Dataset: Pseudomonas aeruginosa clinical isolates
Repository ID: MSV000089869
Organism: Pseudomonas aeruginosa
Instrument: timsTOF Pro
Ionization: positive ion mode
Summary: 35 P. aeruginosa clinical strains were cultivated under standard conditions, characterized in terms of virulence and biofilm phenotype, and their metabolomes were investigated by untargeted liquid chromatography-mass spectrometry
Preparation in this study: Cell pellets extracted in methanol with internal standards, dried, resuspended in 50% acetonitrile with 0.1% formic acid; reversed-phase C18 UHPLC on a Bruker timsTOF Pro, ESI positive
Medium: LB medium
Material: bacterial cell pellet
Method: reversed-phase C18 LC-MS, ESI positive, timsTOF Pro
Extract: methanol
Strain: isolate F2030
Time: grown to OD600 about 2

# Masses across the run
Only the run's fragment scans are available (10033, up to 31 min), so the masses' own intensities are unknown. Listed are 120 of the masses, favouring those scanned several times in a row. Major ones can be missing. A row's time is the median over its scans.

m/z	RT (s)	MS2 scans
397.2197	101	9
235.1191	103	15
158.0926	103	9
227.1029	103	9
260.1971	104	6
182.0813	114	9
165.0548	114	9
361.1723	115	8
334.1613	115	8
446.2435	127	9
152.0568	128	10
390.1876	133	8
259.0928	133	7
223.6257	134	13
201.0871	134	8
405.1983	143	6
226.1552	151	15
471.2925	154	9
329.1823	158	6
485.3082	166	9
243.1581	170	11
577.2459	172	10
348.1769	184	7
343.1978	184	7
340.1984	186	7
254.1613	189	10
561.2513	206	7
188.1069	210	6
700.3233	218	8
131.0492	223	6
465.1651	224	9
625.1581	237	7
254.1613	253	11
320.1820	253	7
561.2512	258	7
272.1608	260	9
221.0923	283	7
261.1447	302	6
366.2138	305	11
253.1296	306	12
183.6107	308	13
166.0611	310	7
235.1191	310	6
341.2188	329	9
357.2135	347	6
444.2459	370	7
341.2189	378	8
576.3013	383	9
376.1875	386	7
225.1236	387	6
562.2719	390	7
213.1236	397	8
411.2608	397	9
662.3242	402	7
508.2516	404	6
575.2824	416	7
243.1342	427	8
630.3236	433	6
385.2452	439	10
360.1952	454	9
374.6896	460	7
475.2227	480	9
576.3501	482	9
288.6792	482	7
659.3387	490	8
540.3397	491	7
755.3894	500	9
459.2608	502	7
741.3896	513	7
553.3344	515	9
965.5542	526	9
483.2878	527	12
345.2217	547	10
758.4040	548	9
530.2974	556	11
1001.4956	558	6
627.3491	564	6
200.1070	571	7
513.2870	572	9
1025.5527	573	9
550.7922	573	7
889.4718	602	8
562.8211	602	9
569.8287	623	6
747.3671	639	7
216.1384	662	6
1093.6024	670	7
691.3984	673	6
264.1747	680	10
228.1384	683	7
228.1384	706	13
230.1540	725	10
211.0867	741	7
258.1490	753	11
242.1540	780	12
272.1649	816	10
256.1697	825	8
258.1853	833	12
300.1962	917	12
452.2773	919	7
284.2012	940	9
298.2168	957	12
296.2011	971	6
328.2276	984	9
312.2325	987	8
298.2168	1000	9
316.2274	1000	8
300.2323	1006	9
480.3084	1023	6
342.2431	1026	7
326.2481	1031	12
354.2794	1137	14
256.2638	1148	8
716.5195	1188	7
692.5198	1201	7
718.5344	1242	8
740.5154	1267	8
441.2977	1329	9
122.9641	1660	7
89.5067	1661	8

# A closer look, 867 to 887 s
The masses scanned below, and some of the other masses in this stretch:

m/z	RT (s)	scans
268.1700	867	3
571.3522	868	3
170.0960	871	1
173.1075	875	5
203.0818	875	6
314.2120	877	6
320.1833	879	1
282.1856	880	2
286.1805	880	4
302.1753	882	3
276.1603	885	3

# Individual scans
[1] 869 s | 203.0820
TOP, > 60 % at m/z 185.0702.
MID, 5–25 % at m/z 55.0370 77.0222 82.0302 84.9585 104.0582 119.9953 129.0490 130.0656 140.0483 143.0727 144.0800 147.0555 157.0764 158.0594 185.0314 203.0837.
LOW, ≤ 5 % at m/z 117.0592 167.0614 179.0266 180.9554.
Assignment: [M+H]+ of C11H10N2O2, probably Vasicinone, O=c1c2ccccc2nc2n1CCC2O. Likely class: Diazanaphthalenes.
Possible structures for C11H10N2O2 [M+H]+ (probability):
Vasicinone, O=c1c2ccccc2nc2n1CCC2O, p=0.84
something else, p=0.16
Peak formulas, by exact mass:
m/z 130.0656 C9H8N+ (loss of C2H3NO2)
m/z 144.0800 C10H10N+ (loss of CHNO2)
m/z 147.0555 C8H7N2O+ (loss of C3H4O)
m/z 157.0764 C10H9N2+ (loss of CH2O2)
m/z 158.0594 C10H8NO+ (loss of CH3NO)
m/z 167.0614 C11H7N2+ (loss of 2 H2O)
m/z 185.0702 C11H9N2O+ (loss of H2O)
m/z 203.0837 precursor

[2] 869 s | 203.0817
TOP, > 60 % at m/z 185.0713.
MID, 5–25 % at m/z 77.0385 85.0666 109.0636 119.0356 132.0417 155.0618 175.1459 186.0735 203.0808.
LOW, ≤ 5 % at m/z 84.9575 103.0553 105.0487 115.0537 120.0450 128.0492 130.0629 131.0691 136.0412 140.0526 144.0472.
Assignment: [M+H]+ of C11H10N2O2, probably Vasicinone, O=c1c2ccccc2nc2n1CCC2O. This scan alone may not settle the call.
Possible structures for C11H10N2O2 [M+H]+ (probability):
Vasicinone, O=c1c2ccccc2nc2n1CCC2O, p=0.83
something else, p=0.17
Peak formulas, by exact mass:
m/z 77.0385 C6H5+ phenyl
m/z 103.0553 C8H7+
m/z 128.0492 C9H6N+ (loss of C2H5NO2)
m/z 185.0713 C11H9N2O+ (loss of H2O)
m/z 203.0808 precursor

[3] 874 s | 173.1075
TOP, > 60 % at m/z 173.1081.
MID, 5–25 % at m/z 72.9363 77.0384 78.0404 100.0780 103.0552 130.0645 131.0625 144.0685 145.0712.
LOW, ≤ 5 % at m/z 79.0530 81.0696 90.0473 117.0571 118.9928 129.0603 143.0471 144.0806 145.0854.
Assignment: Composition C11H13N2+; not identified further.
Peak formulas, by exact mass:
m/z 77.0384 C6H5+ (loss of C5H8N2)
m/z 81.0696 C6H9+ (loss of C5H4N2)
m/z 90.0473 C7H6+•
m/z 103.0552 C8H7+ (loss of C3H6N2)
m/z 117.0571 C8H7N+•
m/z 130.0645 C9H8N+ (loss of C2H5N)
m/z 144.0685 C9H8N2+•
m/z 144.0806 C10H10N+ (loss of CH3N)
m/z 173.1081 precursor

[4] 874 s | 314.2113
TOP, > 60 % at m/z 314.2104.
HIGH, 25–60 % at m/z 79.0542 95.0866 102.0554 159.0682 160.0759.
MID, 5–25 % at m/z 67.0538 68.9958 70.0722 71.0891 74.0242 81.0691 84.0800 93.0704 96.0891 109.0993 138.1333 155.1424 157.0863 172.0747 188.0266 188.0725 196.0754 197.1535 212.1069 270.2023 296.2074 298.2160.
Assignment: Ion formula probably C20H28NO2+.

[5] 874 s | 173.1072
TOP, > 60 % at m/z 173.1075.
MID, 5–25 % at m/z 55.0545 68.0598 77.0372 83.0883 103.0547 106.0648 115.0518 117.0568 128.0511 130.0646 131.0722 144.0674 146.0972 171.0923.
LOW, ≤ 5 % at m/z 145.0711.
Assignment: Composition C11H13N2+; not identified further.
Peak formulas, by exact mass:
m/z 55.0545 C4H7+
m/z 103.0547 C8H7+ (loss of C3H6N2)
m/z 106.0648 C7H8N+ (loss of C4H5N)
m/z 117.0568 C8H7N+•
m/z 130.0646 C9H8N+ (loss of C2H5N)
m/z 131.0722 C9H9N+•
m/z 144.0674 C9H8N2+•
m/z 146.0972 C10H12N+ (loss of HCN)
m/z 173.1075 precursor

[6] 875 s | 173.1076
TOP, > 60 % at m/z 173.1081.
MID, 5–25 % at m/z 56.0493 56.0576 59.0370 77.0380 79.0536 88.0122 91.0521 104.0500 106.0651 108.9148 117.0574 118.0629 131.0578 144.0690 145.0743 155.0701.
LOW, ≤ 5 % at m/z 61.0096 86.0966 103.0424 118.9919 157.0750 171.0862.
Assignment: Ion formula probably C11H13N2+.
Peak formulas, by exact mass:
m/z 56.0493 C3H6N+
m/z 77.0380 C6H5+ (loss of C5H8N2)
m/z 79.0536 C6H7+ (loss of C5H6N2)
m/z 103.0424 C7H5N+•
m/z 104.0500 C7H6N+ (loss of C4H7N)
m/z 106.0651 C7H8N+ (loss of C4H5N)
m/z 117.0574 C8H7N+•
m/z 144.0690 C9H8N2+•
m/z 173.1081 precursor

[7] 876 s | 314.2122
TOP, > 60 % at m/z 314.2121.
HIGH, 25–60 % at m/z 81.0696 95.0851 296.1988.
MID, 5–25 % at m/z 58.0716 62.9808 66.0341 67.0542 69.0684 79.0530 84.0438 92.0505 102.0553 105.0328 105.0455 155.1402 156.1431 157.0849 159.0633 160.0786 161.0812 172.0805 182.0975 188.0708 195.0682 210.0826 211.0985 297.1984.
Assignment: Ion formula probably C20H28NO2+.

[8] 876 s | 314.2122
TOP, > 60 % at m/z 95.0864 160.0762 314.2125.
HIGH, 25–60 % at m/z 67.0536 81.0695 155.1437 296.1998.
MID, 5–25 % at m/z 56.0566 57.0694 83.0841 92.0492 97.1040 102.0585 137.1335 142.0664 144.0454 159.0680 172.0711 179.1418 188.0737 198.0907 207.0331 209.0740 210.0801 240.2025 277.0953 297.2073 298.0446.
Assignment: Composition C20H28NO2+; not identified further.
Peak formulas, by exact mass:
m/z 57.0694 C4H9+
m/z 67.0536 C5H7+
m/z 81.0695 C6H9+
m/z 92.0492 C6H6N+
m/z 95.0864 C7H11+
m/z 137.1335 C10H17+
m/z 144.0454 C9H6NO+
m/z 155.1437 C10H19O+
m/z 159.0680 C10H9NO+•
m/z 160.0762 C10H10NO+
m/z 198.0907 C13H12NO+
m/z 314.2125 precursor

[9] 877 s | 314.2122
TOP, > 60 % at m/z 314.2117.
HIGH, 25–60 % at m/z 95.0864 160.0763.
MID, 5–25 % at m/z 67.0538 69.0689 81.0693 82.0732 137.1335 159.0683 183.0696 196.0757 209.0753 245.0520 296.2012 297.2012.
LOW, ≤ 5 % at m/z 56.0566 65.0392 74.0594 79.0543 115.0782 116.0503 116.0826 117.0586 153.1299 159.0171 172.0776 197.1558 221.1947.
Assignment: Composition C20H28NO2+; not identified further.
Peak formulas, by exact mass:
m/z 65.0392 C5H5+
m/z 67.0538 C5H7+
m/z 74.0594 C3H8NO+
m/z 79.0543 C6H7+
m/z 81.0693 C6H9+
m/z 95.0864 C7H11+
m/z 116.0503 C8H6N+
m/z 137.1335 C10H17+
m/z 159.0683 C10H9NO+•
m/z 160.0763 C10H10NO+
m/z 296.2012 C20H26NO+ (loss of H2O)
m/z 314.2117 precursor

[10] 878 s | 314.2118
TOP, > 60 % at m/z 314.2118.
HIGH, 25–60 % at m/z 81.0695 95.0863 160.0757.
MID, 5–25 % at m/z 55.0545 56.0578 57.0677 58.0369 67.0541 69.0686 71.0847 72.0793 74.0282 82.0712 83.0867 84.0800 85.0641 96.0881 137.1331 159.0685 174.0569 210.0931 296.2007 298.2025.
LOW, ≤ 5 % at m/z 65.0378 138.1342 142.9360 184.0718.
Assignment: Composition C20H28NO2+; not identified further.
Peak formulas, by exact mass:
m/z 55.0545 C4H7+
m/z 65.0378 C5H5+
m/z 67.0541 C5H7+
m/z 71.0847 C5H11+
m/z 81.0695 C6H9+
m/z 84.0800 C5H10N+
m/z 85.0641 C5H9O+
m/z 95.0863 C7H11+
m/z 137.1331 C10H17+
m/z 159.0685 C10H9NO+•
m/z 160.0757 C10H10NO+
m/z 296.2007 C20H26NO+ (loss of H2O)
m/z 314.2118 precursor

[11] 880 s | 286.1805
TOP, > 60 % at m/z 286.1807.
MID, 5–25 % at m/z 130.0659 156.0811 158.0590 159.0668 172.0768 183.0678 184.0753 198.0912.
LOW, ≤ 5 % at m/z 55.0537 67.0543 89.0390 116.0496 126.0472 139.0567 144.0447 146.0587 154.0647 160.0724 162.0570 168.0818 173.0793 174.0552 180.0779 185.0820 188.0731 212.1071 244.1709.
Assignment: Neutral losses: C2H2O to 244.1709. Formula candidates: C18H24NO2+ 0.71. If right, neutral C18H23NO2, [M+H]+. If C18H24NO2+: fragment formulas: 212.1071 C14H14NO+, 198.0912 C13H12NO+, 184.0753 C12H10NO+, 174.0552 C10H8NO2+, 172.0768 C11H10NO+, 168.0818 C12H10N+, 156.0811 C11H10N+, 154.0647 C11H8N+, 144.0447 C9H6NO+, 130.0659 C9H8N+, 116.0496 C8H6N+, 89.0390 C7H5+, 67.0543 C5H7+, 55.0537 C4H7+. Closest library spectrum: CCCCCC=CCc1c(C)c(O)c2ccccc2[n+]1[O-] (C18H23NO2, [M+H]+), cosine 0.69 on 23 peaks; too weak to name it.

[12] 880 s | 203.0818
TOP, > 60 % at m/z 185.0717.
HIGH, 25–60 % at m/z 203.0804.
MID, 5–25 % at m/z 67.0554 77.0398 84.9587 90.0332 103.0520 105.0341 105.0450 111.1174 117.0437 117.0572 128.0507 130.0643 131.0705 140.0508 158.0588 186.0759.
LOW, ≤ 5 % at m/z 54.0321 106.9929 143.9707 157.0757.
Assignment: Tentatively Vasicinone, O=c1c2ccccc2nc2n1CCC2O (C11H10N2O2, [M+H]+). This scan alone may not settle the call.
Possible structures for C11H10N2O2 [M+H]+ (probability):
Vasicinone, O=c1c2ccccc2nc2n1CCC2O, p=0.54
something else, p=0.46
Peak formulas, by exact mass:
m/z 90.0332 C6H4N+
m/z 105.0341 C7H5O+ (loss of C4H6N2O)
m/z 105.0450 C6H5N2+ (loss of C5H6O2)
m/z 130.0643 C9H8N+ (loss of C2H3NO2)
m/z 157.0757 C10H9N2+ (loss of CH2O2)
m/z 185.0717 C11H9N2O+ (loss of H2O)
m/z 203.0804 precursor

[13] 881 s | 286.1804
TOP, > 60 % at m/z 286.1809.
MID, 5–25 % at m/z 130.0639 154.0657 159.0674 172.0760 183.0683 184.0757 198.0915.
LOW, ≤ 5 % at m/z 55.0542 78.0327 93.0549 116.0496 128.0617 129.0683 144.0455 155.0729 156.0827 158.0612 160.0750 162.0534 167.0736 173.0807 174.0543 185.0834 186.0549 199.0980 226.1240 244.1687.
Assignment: C18H23NO2, [M+H]+: CCCCCC=CCc1c(C)c(O)c2ccccc2[n+]1[O-] or an isomer (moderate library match).
Peak formulas, by exact mass:
m/z 116.0496 C8H6N+
m/z 144.0455 C9H6NO+
m/z 159.0674 C10H9NO+•
m/z 160.0750 C10H10NO+
m/z 172.0760 C11H10NO+
m/z 174.0543 C10H8NO2+
m/z 183.0683 C12H9NO+•
m/z 184.0757 C12H10NO+
m/z 185.0834 C12H11NO+•
m/z 186.0549 C11H8NO2+
m/z 198.0915 C13H12NO+ (loss of C5H12O)
m/z 286.1809 precursor

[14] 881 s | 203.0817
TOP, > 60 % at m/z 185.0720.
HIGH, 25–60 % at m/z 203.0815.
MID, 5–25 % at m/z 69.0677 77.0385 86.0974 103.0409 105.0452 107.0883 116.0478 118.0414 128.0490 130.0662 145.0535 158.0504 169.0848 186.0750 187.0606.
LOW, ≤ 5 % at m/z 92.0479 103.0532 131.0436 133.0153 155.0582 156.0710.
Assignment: [M+H]+ of C11H10N2O2, probably Vasicinone, O=c1c2ccccc2nc2n1CCC2O. Likely class: Diazanaphthalenes. This scan alone may not settle the call.
Possible structures for C11H10N2O2 [M+H]+ (probability):
Vasicinone, O=c1c2ccccc2nc2n1CCC2O, p=0.83
something else, p=0.17
Peak formulas, by exact mass:
m/z 77.0385 C6H5+ phenyl
m/z 105.0452 C6H5N2+ (loss of C5H6O2)
m/z 128.0490 C9H6N+ (loss of C2H5NO2)
m/z 130.0662 C9H8N+ (loss of C2H3NO2)
m/z 185.0720 C11H9N2O+ (loss of H2O)
m/z 203.0815 precursor

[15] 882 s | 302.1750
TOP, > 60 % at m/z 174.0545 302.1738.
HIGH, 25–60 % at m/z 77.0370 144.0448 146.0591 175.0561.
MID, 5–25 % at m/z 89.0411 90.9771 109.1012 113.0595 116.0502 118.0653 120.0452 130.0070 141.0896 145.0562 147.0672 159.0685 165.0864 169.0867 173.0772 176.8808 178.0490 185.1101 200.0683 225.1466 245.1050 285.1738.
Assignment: Ion C18H24NO3+, likely [M+H]+ of C18H23NO3; structure open.
Possible structures for C18H23NO3 [M+H]+ (probability):
CCOC(=O)c1c(C)n(C2CCCCC2)c2ccc(O)cc12, p=0.19
O=c1[nH]c2ccccc2c(O)c1CCCC1CCCC(O)C1 (in silico), p=0.04
something else, p=0.77
Peak formulas, by exact mass:
m/z 109.1012 C8H13+
m/z 113.0595 C6H9O2+
m/z 116.0502 C8H6N+
m/z 118.0653 C8H8N+
m/z 120.0452 C7H6NO+
m/z 144.0448 C9H6NO+
m/z 146.0591 C9H8NO+
m/z 147.0672 C9H9NO+•
m/z 159.0685 C10H9NO+•
m/z 169.0867 C9H13O3+
m/z 174.0545 C10H8NO2+
m/z 178.0490 C9H8NO3+
m/z 245.1050 C14H15NO3+•
m/z 302.1738 precursor

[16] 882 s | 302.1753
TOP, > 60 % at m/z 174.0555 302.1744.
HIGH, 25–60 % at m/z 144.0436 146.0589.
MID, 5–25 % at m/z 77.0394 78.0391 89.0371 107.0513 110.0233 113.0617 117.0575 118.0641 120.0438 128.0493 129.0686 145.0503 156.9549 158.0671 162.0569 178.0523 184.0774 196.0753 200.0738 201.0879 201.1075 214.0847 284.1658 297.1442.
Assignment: Composition C18H24NO3+; not identified further.

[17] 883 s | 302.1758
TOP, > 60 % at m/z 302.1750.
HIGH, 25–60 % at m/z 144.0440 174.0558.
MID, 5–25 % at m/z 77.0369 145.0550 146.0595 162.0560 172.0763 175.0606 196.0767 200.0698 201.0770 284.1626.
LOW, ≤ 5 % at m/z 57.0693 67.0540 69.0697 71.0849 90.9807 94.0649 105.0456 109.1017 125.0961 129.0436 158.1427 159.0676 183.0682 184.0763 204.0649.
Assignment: Composition C18H24NO3+; not identified further.
Peak formulas, by exact mass:
m/z 57.0693 C4H9+
m/z 67.0540 C5H7+
m/z 69.0697 C5H9+
m/z 71.0849 C5H11+
m/z 94.0649 C6H8N+
m/z 109.1017 C8H13+
m/z 125.0961 C8H13O+
m/z 144.0440 C9H6NO+
m/z 146.0595 C9H8NO+
m/z 159.0676 C10H9NO+•
m/z 162.0560 C9H8NO2+
m/z 172.0763 C11H10NO+
m/z 174.0558 C10H8NO2+
m/z 184.0763 C12H10NO+
m/z 200.0698 C12H10NO2+
m/z 204.0649 C11H10NO3+ (loss of C7H14)
m/z 302.1750 precursor

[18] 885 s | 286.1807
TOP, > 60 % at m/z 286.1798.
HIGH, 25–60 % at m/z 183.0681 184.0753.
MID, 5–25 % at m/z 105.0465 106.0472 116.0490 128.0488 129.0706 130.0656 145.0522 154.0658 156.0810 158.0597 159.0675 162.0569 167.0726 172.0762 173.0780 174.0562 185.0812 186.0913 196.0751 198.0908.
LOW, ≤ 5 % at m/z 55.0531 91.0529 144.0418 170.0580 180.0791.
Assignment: Formula candidates: C18H24NO2+ 0.82. If right, neutral C18H23NO2, [M+H]+. If C18H24NO2+: fragments: 198.0908 C13H12NO+, 186.0913 C12H12NO+, 184.0753 C12H10NO+, 172.0762 C11H10NO+, 158.0597 C10H8NO+, 156.0810 C11H10N+, 154.0658 C11H8N+, 130.0656 C9H8N+, 129.0706 C10H9+, 128.0488 C9H6N+, 116.0490 C8H6N+. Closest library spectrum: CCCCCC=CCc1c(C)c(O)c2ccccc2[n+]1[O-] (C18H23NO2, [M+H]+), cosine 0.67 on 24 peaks; too weak to name it.

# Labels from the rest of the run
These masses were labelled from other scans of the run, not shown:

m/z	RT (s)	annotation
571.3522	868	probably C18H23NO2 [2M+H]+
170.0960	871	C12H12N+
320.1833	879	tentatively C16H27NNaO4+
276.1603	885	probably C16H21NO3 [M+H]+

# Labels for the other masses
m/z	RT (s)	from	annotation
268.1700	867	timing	probably [M+H-H2O]+ of the molecule that gives 571.3522 (C18H23NO2)
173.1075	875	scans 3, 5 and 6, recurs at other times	C11H13N2+ (perhaps background, or a peak's tail)
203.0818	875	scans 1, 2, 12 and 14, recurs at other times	likely Vasicinone, C11H10N2O2 [M+H]+ (perhaps background, or a peak's tail)
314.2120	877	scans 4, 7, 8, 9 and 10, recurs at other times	tentatively C20H28NO2+ (perhaps background, or a peak's tail)
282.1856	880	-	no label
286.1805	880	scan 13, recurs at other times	tentatively CCCCCC=CCc1c(C)c(O)c2ccccc2[n+]1[O-] or an isomer, C18H23NO2 [M+H]+ (perhaps background, or a peak's tail)
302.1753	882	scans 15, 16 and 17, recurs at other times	probably C18H23NO3 [M+H]+ (perhaps background, or a peak's tail)

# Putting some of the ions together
- At 868 s, 2 masses probably come from one molecule, C18H23NO2: 571.3522 [2M+H]+ and 268.1700 [M+H-H2O]+.